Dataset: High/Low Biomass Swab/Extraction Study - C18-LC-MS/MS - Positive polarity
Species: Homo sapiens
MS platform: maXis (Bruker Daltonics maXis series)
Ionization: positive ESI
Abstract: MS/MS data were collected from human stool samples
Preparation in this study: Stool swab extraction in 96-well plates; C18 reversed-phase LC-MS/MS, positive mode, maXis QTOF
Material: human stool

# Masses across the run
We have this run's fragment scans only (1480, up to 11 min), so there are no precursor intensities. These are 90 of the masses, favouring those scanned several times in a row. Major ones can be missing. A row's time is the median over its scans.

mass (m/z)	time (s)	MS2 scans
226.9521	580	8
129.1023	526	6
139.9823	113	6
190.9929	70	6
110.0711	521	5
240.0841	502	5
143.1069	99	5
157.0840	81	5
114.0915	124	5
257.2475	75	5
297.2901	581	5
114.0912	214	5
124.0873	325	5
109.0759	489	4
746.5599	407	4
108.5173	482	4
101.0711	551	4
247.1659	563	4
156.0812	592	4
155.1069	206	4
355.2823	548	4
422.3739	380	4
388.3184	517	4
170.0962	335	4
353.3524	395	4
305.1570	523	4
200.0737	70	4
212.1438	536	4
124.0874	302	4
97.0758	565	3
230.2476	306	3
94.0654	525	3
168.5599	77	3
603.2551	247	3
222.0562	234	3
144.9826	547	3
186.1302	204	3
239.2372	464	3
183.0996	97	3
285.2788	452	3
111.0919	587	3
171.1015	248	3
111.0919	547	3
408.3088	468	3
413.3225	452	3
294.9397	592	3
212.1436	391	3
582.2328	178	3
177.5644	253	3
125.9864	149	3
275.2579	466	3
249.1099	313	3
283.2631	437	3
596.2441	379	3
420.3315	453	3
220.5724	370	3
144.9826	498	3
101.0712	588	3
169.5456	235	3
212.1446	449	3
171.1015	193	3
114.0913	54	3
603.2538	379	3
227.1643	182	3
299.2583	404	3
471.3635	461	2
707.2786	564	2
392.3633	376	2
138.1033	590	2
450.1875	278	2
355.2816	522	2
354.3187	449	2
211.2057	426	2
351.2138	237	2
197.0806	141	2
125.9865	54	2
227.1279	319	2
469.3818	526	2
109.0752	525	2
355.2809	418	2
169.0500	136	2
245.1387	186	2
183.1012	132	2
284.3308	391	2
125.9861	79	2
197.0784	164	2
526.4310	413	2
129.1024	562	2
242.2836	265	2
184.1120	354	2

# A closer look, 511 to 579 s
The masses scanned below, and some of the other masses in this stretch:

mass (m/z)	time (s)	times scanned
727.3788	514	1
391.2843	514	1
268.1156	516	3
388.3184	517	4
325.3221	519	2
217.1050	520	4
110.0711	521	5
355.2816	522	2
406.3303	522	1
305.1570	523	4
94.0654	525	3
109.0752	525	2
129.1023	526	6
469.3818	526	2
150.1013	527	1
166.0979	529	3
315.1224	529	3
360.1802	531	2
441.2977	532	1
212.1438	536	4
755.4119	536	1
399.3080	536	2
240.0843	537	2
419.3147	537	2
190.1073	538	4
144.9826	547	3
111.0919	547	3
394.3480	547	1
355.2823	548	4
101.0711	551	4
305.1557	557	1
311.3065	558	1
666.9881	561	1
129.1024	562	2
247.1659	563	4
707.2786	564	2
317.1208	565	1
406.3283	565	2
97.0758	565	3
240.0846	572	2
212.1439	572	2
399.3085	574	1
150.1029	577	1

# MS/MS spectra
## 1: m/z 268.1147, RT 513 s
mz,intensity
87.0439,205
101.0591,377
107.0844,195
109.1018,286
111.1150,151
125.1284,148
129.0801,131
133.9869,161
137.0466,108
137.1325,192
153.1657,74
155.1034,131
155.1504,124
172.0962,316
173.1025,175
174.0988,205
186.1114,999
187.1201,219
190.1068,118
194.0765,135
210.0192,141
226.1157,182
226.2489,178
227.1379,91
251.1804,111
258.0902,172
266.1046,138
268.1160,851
Fragments with one fitting formula: 109.1018 C8H13+, 87.0439 C4H7O2+.

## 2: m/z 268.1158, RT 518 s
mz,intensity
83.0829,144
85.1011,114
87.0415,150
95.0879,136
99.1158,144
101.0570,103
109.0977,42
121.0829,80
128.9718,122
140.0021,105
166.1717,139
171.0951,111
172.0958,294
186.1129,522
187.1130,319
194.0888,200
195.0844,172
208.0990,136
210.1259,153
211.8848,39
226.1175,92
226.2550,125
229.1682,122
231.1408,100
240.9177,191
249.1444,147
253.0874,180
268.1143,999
Fragments with one fitting formula: 99.1158 C7H15+, 85.1011 C6H13+.

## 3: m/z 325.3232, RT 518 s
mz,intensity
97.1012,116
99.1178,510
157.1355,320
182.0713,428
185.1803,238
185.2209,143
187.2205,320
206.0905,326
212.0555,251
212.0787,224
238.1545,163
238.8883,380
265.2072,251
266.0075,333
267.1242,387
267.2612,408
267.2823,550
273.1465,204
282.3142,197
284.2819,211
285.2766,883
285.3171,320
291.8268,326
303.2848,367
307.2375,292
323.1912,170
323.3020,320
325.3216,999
Fragments with one fitting formula: 99.1178 C7H15+, 97.1012 C7H13+.

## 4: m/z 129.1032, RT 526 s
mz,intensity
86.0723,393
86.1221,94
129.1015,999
C6H13N2O+; most likely C6H12N2O as [M+H]+. No structure assigned. This scan alone may not settle the call. Confidence 0.81.
Chance of each structure for C6H12N2O [M+H]+: 4-Piperidinecarboxamide, NC(=O)C1CCNCC1 21% | 1-morpholin-4-ylethenamine, C=C(N)N1CCOCC1 16% | 1-morpholin-4-ylethanimine, CC(=N)N1CCOCC1 3% | other 60%

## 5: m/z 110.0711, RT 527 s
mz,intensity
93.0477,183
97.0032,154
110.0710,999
Ion formula C5H8N3+; adduct and structure open. This scan alone may not settle the call.

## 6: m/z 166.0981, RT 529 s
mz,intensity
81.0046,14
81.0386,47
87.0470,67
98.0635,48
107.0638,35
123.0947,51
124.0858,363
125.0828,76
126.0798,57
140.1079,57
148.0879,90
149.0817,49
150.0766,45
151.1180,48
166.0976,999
C8H12N3O+; most likely C8H11N3O as [M+H]+. No structure assigned. This scan alone may not settle the call. Confidence 0.83.
Peaks: 124.0858 C6H10N3+ (loss of C2H2O) | 148.0879 C8H10N3+ (loss of H2O) | 166.0976 C8H12N3O+ precursor
Chance of each structure for C8H11N3O [M+H]+: N-(2,5-dimethylpyrimidin-4-yl)acetamide, CC(=O)Nc1nc(C)ncc1C (in silico) 6% | N-(4,6-dimethylpyrimidin-2-yl)acetamide, CC(=O)Nc1nc(C)cc(C)n1 4% | other 90%

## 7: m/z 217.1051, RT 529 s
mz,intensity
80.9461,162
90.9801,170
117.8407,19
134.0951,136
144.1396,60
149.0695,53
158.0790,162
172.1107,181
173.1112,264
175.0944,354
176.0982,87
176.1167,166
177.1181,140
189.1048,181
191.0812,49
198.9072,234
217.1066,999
Losses from the precursor: C2H2O to 175.0944.

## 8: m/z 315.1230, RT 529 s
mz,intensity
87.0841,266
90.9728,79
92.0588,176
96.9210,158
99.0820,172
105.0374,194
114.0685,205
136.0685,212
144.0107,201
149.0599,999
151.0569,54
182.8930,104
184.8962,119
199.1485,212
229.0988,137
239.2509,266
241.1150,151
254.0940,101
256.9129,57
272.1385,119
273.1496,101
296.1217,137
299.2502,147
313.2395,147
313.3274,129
Best ion formula, uncertain: C18H19O5+. This scan alone may not settle the call. Much of the strong signal is not assigned to this ion.

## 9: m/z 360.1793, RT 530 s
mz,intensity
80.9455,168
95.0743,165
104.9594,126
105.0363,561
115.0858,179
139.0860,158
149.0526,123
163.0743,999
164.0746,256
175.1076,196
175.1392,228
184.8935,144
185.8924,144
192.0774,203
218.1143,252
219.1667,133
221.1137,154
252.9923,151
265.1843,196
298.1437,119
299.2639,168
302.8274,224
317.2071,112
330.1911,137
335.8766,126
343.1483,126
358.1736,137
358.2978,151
Best ion formula, uncertain: C20H26NO5+. Much of the strong signal is not assigned to this ion.

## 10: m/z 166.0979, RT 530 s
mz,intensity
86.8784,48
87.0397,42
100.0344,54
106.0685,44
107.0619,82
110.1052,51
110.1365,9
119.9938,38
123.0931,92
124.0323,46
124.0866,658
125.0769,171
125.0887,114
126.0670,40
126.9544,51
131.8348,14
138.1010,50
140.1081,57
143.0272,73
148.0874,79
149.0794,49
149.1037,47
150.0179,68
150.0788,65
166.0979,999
C8H12N3O+; most likely C8H11N3O as [M+H]+. No structure assigned. This scan alone may not settle the call. Confidence 0.85.
Peaks: 107.0619 C6H7N2+ (loss of C2H5NO) | 123.0931 C7H11N2+ (loss of HNCO) | 124.0866 C6H10N3+ (loss of C2H2O) | 126.0670 C5H8N3O+ (loss of C3H4) | 148.0874 C8H10N3+ (loss of H2O) | 166.0979 C8H12N3O+ precursor
Chance of each structure for C8H11N3O [M+H]+: N-(2,5-dimethylpyrimidin-4-yl)acetamide, CC(=O)Nc1nc(C)ncc1C (in silico) 6% | N-(4,6-dimethylpyrimidin-2-yl)acetamide, CC(=O)Nc1nc(C)cc(C)n1 4% | other 90%

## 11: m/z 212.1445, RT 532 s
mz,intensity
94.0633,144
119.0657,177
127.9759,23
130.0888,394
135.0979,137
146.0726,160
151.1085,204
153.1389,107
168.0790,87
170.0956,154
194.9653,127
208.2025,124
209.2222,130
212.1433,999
Best ion formula, uncertain: C15H18N+. This scan alone may not settle the call.

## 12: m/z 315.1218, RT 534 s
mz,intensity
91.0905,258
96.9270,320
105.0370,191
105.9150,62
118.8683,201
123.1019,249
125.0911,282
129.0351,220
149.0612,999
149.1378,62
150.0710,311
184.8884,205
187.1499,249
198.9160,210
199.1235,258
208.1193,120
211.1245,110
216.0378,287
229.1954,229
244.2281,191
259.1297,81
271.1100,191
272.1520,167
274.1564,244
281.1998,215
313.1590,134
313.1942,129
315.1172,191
Best ion formula, uncertain: C18H19O5+. This scan alone may not settle the call. Much of the strong signal is not assigned to this ion.

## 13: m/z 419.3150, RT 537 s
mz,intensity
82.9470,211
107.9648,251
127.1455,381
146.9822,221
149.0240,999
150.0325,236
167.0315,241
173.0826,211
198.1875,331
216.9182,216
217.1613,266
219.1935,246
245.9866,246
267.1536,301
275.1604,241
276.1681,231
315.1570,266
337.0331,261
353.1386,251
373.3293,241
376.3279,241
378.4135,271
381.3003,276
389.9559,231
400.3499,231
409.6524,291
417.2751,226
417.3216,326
Best ion formula, uncertain: C26H43O4+. Much of the strong signal is not assigned to this ion.

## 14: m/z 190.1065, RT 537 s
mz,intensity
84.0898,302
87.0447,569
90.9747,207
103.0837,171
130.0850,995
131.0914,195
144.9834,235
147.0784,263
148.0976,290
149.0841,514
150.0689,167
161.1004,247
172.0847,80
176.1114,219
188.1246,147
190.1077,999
Best ion formula, uncertain: C8H16NO4+. This scan alone may not settle the call.

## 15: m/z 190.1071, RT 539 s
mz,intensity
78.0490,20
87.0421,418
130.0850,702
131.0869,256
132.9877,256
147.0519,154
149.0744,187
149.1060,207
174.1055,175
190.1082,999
Best ion formula, uncertain: C8H16NO4+. This scan alone may not settle the call.

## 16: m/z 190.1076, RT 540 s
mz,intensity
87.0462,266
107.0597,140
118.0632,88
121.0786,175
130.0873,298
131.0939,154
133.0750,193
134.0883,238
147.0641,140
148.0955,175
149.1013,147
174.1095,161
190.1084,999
Best ion formula, uncertain: C8H16NO4+. This scan alone may not settle the call.

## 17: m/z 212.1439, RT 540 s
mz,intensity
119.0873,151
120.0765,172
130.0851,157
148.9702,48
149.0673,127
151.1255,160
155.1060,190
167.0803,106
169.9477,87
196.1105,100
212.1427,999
Best ion formula, uncertain: C15H18N+. This scan alone may not settle the call.

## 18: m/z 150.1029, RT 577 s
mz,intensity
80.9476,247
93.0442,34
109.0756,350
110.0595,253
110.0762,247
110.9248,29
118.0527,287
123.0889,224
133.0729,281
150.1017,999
Ion formula C8H12N3+; adduct and structure open.

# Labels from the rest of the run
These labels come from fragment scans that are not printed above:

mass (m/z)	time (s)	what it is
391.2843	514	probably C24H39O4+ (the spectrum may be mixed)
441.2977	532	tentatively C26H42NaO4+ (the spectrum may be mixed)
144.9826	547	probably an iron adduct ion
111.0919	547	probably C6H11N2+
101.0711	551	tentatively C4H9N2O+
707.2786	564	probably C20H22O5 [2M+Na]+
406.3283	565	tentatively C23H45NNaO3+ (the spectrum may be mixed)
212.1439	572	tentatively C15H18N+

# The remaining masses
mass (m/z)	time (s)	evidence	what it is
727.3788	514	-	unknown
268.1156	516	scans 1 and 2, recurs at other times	unknown (perhaps background, or a peak's tail)
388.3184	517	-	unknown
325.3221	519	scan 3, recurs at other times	unknown (perhaps background, or a peak's tail)
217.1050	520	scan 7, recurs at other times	unknown (perhaps background, or a peak's tail)
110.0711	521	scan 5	probably C5H8N3+
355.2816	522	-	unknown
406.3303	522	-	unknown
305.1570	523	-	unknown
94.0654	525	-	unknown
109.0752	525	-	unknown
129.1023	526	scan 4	probably C6H12N2O [M+H]+
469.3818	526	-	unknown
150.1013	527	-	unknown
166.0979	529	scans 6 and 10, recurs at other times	probably C8H11N3O [M+H]+ (perhaps background, or a peak's tail)
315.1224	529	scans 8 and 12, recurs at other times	tentatively C18H19O5+ (the spectrum may be mixed) (perhaps background, or a peak's tail)
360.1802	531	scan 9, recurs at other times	tentatively C20H26NO5+ (the spectrum may be mixed) (perhaps background, or a peak's tail)
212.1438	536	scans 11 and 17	tentatively C15H18N+
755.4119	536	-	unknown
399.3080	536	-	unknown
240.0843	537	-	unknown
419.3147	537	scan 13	tentatively C26H43O4+ (the spectrum may be mixed)
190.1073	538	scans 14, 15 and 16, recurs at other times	tentatively C8H16NO4+ (perhaps background, or a peak's tail)
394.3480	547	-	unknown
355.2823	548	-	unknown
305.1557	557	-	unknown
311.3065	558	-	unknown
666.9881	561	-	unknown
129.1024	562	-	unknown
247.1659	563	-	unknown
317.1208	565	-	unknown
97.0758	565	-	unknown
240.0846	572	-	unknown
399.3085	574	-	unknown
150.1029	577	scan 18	probably C8H12N3+